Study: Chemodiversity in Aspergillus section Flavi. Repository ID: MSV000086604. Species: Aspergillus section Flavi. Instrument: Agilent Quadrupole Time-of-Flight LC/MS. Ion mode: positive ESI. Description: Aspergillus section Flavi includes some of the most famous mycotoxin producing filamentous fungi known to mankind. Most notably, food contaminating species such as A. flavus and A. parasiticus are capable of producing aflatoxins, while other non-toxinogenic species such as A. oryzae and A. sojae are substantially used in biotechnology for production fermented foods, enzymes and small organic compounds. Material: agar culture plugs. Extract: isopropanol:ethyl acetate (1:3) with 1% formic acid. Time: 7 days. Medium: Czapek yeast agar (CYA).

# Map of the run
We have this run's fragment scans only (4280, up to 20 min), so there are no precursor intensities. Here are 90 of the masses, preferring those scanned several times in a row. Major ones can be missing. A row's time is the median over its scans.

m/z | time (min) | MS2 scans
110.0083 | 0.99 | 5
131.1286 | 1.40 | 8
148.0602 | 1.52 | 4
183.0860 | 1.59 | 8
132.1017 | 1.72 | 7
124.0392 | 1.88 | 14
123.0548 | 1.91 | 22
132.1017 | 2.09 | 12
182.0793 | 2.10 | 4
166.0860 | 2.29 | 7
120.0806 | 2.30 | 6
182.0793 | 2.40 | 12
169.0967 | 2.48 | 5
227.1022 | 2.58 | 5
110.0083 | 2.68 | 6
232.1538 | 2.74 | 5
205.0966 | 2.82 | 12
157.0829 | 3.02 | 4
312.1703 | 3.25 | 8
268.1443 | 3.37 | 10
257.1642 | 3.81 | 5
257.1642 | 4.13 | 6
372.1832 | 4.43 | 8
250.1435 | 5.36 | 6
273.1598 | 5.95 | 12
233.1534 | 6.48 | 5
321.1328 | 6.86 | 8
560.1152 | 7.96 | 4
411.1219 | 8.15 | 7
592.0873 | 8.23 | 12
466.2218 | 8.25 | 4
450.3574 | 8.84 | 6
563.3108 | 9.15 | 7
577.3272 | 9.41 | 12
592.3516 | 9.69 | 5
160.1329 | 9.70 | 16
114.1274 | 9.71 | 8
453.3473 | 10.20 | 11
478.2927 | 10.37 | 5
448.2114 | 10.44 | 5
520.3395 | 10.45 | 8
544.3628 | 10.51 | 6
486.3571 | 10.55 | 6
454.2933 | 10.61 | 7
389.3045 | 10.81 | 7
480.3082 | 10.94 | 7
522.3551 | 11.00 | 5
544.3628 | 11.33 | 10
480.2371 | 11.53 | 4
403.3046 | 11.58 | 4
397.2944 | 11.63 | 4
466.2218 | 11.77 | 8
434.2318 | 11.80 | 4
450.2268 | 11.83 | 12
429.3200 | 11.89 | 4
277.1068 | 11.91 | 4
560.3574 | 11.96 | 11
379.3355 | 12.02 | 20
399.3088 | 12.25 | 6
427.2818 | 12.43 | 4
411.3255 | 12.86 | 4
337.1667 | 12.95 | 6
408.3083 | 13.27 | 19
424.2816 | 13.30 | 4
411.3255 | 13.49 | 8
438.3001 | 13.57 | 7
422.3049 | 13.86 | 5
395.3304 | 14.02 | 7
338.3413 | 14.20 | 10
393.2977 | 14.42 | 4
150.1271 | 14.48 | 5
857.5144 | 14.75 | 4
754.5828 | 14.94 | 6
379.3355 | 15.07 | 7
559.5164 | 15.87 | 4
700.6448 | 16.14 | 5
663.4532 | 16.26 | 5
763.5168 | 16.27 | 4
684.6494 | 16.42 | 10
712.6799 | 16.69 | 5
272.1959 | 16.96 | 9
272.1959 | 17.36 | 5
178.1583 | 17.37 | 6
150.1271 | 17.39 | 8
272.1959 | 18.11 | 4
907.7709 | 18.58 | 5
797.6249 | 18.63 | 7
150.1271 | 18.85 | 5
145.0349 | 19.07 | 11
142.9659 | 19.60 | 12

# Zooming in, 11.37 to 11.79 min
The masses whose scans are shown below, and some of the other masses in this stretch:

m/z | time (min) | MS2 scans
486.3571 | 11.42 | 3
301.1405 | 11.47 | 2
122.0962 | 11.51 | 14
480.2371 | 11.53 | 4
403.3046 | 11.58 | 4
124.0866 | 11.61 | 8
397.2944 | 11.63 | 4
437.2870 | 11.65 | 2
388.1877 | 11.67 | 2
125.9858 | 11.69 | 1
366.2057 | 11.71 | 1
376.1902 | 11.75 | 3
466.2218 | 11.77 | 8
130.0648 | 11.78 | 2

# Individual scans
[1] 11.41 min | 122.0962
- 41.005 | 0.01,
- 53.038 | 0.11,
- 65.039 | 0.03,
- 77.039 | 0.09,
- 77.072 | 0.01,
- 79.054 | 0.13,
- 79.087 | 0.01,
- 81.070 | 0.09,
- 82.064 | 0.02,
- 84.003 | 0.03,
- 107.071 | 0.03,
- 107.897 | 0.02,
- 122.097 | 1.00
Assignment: Composition C8H12N+; not identified further. (p = 1.00). Likely class: Pyridines and derivatives.
Fragment ions: m/z 53.038 C4H5+; m/z 65.039 C5H5+; m/z 77.039 C6H5+; m/z 79.054 C6H7+; m/z 81.070 C6H9+; m/z 82.064 C5H8N+; m/z 122.097 C8H12N+ precursor

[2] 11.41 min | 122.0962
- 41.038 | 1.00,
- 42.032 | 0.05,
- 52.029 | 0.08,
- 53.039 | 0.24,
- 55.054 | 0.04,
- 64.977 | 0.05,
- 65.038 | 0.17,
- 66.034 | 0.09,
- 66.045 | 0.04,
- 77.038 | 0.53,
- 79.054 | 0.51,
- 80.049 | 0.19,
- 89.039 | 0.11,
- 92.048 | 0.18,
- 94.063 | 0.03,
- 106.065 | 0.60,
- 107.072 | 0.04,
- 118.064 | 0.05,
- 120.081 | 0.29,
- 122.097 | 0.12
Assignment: C8H12N+; most likely C8H11N as [M+H]+. No structure assigned. (p = 0.97). Likely class: Pyridines and derivatives.
Ranked candidates for C8H11N [M+H]+: 28% 2,4,6-Trimethylpyridine, Cc1cc(C)nc(C)c1; 6% 2,3,6-trimethylpyridine, Cc1ccc(C)c(C)n1; 4% 2,3,5-Trimethylpyridine, Cc1cnc(C)c(C)c1; 62% none of these
Fragment ions: m/z 41.038 C3H5+; m/z 53.039 C4H5+; m/z 65.038 C5H5+; m/z 66.034 C4H4N+; m/z 77.038 C6H5+; m/z 79.054 C6H7+; m/z 80.049 C5H6N+; m/z 106.065 C7H8N+; m/z 122.097 C8H12N+ precursor

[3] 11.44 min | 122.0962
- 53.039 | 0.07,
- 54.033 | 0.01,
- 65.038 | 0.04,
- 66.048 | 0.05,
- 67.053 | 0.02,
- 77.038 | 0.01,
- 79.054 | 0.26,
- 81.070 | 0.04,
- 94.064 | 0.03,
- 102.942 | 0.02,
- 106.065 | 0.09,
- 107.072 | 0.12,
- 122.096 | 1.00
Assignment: C8H12N+; most likely C8H11N as [M+H]+. No structure assigned. (p = 0.96).
Ranked candidates for C8H11N [M+H]+: 48% 2,4,6-Trimethylpyridine, Cc1cc(C)nc(C)c1; 6% 2,3,6-trimethylpyridine, Cc1ccc(C)c(C)n1; 46% none of these
Fragment ions: m/z 53.039 C4H5+; m/z 65.038 C5H5+; m/z 77.038 C6H5+; m/z 79.054 C6H7+; m/z 81.070 C6H9+; m/z 94.064 C6H8N+; m/z 106.065 C7H8N+; m/z 107.072 C7H9N+•; m/z 122.096 C8H12N+ precursor

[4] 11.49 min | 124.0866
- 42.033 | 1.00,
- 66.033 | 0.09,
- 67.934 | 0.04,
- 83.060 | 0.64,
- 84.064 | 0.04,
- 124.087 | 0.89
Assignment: Composition C6H10N3+; not identified further. This scan alone may not settle the call. (p = 0.98).
Fragment ions: m/z 42.033 C2H4N+; m/z 66.033 C4H4N+; m/z 83.060 C4H7N2+; m/z 124.087 C6H10N3+ precursor

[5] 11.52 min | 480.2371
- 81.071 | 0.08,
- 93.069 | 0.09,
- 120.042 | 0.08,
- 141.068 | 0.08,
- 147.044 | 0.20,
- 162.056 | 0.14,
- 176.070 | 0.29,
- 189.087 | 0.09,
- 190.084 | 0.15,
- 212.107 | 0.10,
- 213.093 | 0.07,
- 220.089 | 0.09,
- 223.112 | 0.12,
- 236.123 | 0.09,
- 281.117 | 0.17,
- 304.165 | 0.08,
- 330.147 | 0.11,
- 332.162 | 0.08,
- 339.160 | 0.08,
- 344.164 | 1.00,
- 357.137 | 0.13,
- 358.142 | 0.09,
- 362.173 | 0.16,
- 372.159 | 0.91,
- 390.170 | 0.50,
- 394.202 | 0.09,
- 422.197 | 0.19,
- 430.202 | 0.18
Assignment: C28H34NO6+; most likely C28H33NO6 as [M+H]+. No structure assigned. (p = 0.74).
Fragment ions: m/z 147.044 C9H7O2+; m/z 176.070 C10H10NO2+; m/z 212.107 C14H14NO+; m/z 223.112 C16H15O+; m/z 281.117 C18H17O3+; m/z 330.147 C22H20NO2+; m/z 339.160 C21H23O4+; m/z 344.164 C23H22NO2+; m/z 362.173 C23H24NO3+; m/z 390.170 C24H24NO4+; m/z 394.202 C24H28NO4+; m/z 422.197 C25H28NO5+; m/z 430.202 C27H28NO4+

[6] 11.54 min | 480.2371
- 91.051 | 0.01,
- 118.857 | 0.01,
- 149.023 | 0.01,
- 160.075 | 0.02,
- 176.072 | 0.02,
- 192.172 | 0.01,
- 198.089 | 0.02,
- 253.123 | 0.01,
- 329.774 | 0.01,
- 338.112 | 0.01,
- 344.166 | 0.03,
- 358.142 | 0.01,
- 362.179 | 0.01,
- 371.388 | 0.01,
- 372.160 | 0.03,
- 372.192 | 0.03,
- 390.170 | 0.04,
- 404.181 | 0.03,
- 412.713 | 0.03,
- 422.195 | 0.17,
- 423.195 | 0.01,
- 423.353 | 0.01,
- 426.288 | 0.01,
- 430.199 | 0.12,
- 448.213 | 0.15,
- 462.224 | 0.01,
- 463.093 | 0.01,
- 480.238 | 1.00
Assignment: C28H34NO6+; most likely C28H33NO6 as [M+H]+. No structure assigned. (p = 0.73).
Fragment ions: m/z 149.023 C8H5O3+; m/z 160.075 C10H10NO+; m/z 198.089 C10H14O4+•; m/z 372.192 C22H28O5+•; m/z 390.170 C24H24NO4+; m/z 422.195 C25H28NO5+; m/z 430.199 C27H28NO4+; m/z 448.213 C27H30NO5+; m/z 480.238 C28H34NO6+ precursor

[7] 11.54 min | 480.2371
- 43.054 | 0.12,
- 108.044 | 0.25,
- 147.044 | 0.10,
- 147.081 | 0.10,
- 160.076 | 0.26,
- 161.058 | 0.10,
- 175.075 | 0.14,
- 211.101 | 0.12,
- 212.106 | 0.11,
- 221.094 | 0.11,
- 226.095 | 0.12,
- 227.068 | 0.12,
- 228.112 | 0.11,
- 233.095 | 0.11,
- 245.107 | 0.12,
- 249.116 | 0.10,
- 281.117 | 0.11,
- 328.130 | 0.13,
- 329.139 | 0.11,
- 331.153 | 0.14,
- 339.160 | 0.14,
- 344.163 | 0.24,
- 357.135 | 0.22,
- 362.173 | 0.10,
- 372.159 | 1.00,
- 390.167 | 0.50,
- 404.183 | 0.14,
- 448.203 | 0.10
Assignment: Ion formula probably C28H34NO6+. This scan alone may not settle the call.

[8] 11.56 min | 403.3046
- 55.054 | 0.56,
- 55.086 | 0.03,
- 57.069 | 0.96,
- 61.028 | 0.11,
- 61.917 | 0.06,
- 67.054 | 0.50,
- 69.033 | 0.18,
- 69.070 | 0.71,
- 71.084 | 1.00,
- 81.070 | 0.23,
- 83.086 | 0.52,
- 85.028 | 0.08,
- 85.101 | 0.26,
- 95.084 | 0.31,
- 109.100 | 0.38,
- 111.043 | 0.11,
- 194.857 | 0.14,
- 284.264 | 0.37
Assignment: C22H43O6+; most likely C22H42O6 as [M+H]+. No structure assigned. (p = 0.81).
Ranked candidates for C22H42O6 [M+H]+: 13% Span 40, CCCCCCCCCCCCCCCC(=O)OCC(O)C1OCC(O)C1O; 5% (2-carboxyoxy-3-hydroxypropyl) octadecanoate, CCCCCCCCCCCCCCCCCC(=O)OCC(CO)OC(=O)O; 82% none of these
Fragment ions: m/z 55.054 C4H7+; m/z 57.069 C4H9+; m/z 61.028 C2H5O2+; m/z 67.054 C5H7+; m/z 69.033 C4H5O+; m/z 69.070 C5H9+; m/z 71.084 C5H11+; m/z 81.070 C6H9+; m/z 83.086 C6H11+; m/z 85.028 C4H5O2+; m/z 85.101 C6H13+; m/z 109.100 C8H13+; m/z 111.043 C6H7O2+

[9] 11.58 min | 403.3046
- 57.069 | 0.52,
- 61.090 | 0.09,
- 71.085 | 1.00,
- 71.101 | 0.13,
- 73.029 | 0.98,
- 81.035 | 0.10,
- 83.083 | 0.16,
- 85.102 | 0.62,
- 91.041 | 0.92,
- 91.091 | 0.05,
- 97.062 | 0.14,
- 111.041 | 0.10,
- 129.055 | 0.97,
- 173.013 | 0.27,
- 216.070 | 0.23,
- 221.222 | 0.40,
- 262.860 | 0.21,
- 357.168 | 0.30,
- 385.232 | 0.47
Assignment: Tentatively Span 40, CCCCCCCCCCCCCCCC(=O)OCC(O)C1OCC(O)C1O or a related isomer (C22H42O6, [M+H]+). (p = 0.55).
Ranked candidates: 33% Span 40, CCCCCCCCCCCCCCCC(=O)OCC(O)C1OCC(O)C1O as [M+H]+; 5% 2,3,4,5,6-pentahydroxyhexyl hexadecanoate, CCCCCCCCCCCCCCCC(=O)OCC(O)C(O)C(O)C(O)CO as [M+H-H2O]+; 4% CC(C)CCCCCCCCCCCCC(=O)OC(CO)C1OCC(O)C1O as [M+H]+; 3% CCCCCCCCCCCCCCCC(=O)OC(CO)C1OCC(O)C1O as [M+H]+; 55% none of these
Fragment ions: m/z 57.069 C4H9+; m/z 71.085 C5H11+; m/z 73.029 C3H5O2+; m/z 85.102 C6H13+; m/z 129.055 C6H9O3+

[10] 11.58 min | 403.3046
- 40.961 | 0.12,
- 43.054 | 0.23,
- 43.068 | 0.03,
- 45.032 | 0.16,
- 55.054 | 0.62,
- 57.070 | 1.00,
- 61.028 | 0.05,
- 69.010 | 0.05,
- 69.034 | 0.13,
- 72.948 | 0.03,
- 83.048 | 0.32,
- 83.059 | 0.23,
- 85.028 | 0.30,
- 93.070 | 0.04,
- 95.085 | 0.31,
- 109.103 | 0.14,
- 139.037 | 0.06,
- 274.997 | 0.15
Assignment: Tentatively Span 40, CCCCCCCCCCCCCCCC(=O)OCC(O)C1OCC(O)C1O or a related isomer (C22H42O6, [M+H]+). (p = 0.55).
Ranked candidates for C22H42O6 [M+H]+: 33% Span 40, CCCCCCCCCCCCCCCC(=O)OCC(O)C1OCC(O)C1O; 67% none of these
Fragment ions: m/z 43.054 C3H7+; m/z 45.032 C2H5O+; m/z 55.054 C4H7+; m/z 57.070 C4H9+; m/z 61.028 C2H5O2+; m/z 69.034 C4H5O+; m/z 83.048 C5H7O+; m/z 85.028 C4H5O2+; m/z 93.070 C7H9+; m/z 95.085 C7H11+

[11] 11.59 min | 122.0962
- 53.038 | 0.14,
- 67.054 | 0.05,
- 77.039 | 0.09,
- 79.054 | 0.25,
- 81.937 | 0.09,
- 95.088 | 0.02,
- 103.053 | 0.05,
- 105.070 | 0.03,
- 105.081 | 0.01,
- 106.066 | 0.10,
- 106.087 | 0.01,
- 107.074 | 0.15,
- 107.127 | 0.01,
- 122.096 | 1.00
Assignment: Composition C8H12N+; not identified further. This scan alone may not settle the call. (p = 0.98).
Fragment ions: m/z 53.038 C4H5+; m/z 67.054 C5H7+; m/z 77.039 C6H5+; m/z 79.054 C6H7+; m/z 105.070 C8H9+; m/z 106.066 C7H8N+; m/z 122.096 C8H12N+ precursor

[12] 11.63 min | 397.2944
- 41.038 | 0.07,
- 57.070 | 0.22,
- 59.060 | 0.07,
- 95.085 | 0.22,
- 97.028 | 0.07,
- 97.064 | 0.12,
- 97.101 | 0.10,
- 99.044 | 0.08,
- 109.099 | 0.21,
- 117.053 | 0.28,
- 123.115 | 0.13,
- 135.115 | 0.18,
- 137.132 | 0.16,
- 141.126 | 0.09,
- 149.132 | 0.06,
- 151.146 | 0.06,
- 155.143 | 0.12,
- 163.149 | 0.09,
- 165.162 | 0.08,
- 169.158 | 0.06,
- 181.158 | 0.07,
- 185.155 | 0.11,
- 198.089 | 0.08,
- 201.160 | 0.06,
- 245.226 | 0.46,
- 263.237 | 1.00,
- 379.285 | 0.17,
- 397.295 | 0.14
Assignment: Ion formula probably C23H41O5+.
Fragment ions: m/z 41.038 C3H5+; m/z 57.070 C4H9+; m/z 95.085 C7H11+; m/z 97.028 C5H5O2+; m/z 97.064 C6H9O+; m/z 97.101 C7H13+; m/z 99.044 C5H7O2+; m/z 137.132 C10H17+; m/z 149.132 C11H17+; m/z 155.143 C10H19O+; m/z 169.158 C11H21O+; m/z 181.158 C12H21O+; m/z 245.226 C18H29+; m/z 263.237 C18H31O+; m/z 379.285 C23H39O4+; m/z 397.295 C23H41O5+ precursor

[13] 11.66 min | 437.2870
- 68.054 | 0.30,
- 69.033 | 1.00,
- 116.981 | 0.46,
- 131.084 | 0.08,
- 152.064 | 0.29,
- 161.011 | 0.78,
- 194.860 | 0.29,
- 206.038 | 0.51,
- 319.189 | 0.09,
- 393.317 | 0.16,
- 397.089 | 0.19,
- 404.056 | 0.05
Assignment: Composition C23H42NaO6+; not identified further. Another ion of the same compound would help confirm this.

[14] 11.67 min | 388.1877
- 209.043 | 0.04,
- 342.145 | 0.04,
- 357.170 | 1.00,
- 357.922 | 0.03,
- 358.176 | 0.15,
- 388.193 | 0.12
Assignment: C23H27NNaO3+; most likely C23H27NO3 as [M+Na]+. No structure assigned. Another ion of the same compound would help confirm this. (p = 0.87).
Fragment ions: m/z 342.145 C21H21NNaO2+; m/z 357.170 C22H24NNaO2+•; m/z 358.176 C22H25NNaO2+

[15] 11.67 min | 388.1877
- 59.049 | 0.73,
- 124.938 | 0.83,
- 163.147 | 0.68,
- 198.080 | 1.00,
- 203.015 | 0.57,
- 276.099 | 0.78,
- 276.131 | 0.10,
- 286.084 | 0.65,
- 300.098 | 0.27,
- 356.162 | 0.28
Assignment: C23H27NNaO3+; most likely C23H27NO3 as [M+Na]+. No structure assigned. Another ion of the same compound would help confirm this. (p = 0.87).
Fragment ions: m/z 59.049 C3H7O+; m/z 163.147 C12H19+; m/z 276.099 C16H15NNaO2+; m/z 286.084 C17H13NNaO2+; m/z 300.098 C18H15NNaO2+; m/z 356.162 C22H23NNaO2+

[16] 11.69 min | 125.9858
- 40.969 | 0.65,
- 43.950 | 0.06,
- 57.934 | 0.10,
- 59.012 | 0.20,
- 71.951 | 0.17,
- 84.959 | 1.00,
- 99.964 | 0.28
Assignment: Reads as inorganic or metal-containing ion. This scan alone may not settle the call. (p = 0.78)

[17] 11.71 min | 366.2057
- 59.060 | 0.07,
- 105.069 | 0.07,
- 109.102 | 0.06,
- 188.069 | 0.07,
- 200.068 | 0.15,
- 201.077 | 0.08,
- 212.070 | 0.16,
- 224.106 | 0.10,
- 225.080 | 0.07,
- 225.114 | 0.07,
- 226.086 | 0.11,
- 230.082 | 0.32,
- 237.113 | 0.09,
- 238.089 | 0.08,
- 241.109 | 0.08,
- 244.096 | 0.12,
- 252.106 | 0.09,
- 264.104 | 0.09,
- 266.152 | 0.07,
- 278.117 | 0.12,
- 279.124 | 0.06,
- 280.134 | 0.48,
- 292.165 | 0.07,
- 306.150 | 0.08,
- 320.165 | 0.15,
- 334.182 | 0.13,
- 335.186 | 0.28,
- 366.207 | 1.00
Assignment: Comes out with scan 14, and the two masses fit one molecule, C23H27NO3, as [M+Na]+ there and [M+H]+ here. The ion is then C23H28NO3+.
Ranked candidates for C23H27NO3 [M+H]+: 31% Leporin A, CC=CC1Oc2c(-c3ccccc3)cn(OC)c(=O)c2C2C(C)CCCC12; 4% CC=CC1Oc2c(-c3ccccc3)cn(OC)c(=O)c2C2CC(C)CCC12; 3% C=CC1(C)CC(C)=CC(C)C1c1c(O)c(-c2ccccc2)cn(OC)c1=O (in silico); 62% none of these
Fragment ions: m/z 105.069 C8H9+; m/z 212.070 C13H10NO2+; m/z 224.106 C15H14NO+; m/z 225.114 C15H15NO+•; m/z 226.086 C14H12NO2+; m/z 237.113 C16H15NO+•; m/z 241.109 C15H15NO2+•; m/z 244.096 C14H14NO3+; m/z 266.152 C18H20NO+; m/z 278.117 C18H16NO2+; m/z 279.124 C18H17NO2+•; m/z 280.134 C18H18NO2+; m/z 320.165 C21H22NO2+; m/z 335.186 C22H25NO2+•; m/z 366.207 C23H28NO3+ precursor

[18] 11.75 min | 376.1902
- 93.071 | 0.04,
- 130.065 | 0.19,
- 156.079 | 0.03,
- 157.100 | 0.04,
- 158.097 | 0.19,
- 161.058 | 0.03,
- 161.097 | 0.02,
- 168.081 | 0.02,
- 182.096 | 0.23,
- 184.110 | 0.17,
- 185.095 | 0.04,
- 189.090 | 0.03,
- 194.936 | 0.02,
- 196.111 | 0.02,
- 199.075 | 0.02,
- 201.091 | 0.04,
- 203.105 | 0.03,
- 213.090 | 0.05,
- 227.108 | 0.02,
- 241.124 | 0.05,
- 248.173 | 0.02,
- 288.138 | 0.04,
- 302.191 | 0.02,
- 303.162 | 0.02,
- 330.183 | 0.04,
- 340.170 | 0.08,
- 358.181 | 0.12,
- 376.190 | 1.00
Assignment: C24H26NO3+; most likely C24H25NO3 as [M+H]+. No structure assigned. (p = 0.83).
Fragment ions: m/z 93.071 C7H9+; m/z 130.065 C9H8N+; m/z 157.100 C12H13+; m/z 158.097 C11H12N+; m/z 161.097 C11H13O+; m/z 168.081 C12H10N+; m/z 182.096 C13H12N+; m/z 185.095 C13H13O+; m/z 189.090 C12H13O2+; m/z 199.075 C13H11O2+; m/z 201.091 C13H13O2+; m/z 203.105 C13H15O2+; m/z 213.090 C14H13O2+; m/z 288.138 C20H18NO+; m/z 302.191 C22H24N+; m/z 303.162 C21H21NO+•; m/z 330.183 C23H24NO+; m/z 340.170 C24H22NO+; m/z 358.181 C24H24NO2+; m/z 376.190 C24H26NO3+ precursor

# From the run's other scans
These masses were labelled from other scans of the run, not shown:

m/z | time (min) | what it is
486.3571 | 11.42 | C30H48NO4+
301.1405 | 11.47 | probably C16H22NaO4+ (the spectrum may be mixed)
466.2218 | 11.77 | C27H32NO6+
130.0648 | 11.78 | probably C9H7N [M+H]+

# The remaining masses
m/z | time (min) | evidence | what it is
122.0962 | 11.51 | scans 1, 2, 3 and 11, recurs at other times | probably C8H11N [M+H]+ (perhaps background, or a peak's tail)
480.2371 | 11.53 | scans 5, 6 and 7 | probably C28H33NO6 [M+H]+
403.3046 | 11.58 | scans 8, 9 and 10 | tentatively Span 40 or an isomer, C22H42O6 [M+H]+, usually a lab contaminant
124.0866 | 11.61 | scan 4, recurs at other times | probably C6H10N3+ (perhaps background, or a peak's tail)
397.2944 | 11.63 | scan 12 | tentatively C23H41O5+
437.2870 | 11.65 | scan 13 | probably C23H42NaO6+
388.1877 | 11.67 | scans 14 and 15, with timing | probably [M+Na]+ of the molecule that gives 366.2057 (C23H27NO3)
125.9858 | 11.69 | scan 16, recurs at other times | probably an inorganic or metal-containing ion (perhaps background, or a peak's tail)
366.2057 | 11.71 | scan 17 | probably C23H27NO3 [M+H]+
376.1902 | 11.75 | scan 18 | probably C24H25NO3 [M+H]+

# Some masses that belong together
- At 11.71 min, 2 masses probably come from one molecule, C23H27NO3: 366.2057 [M+H]+ and 388.1877 [M+Na]+.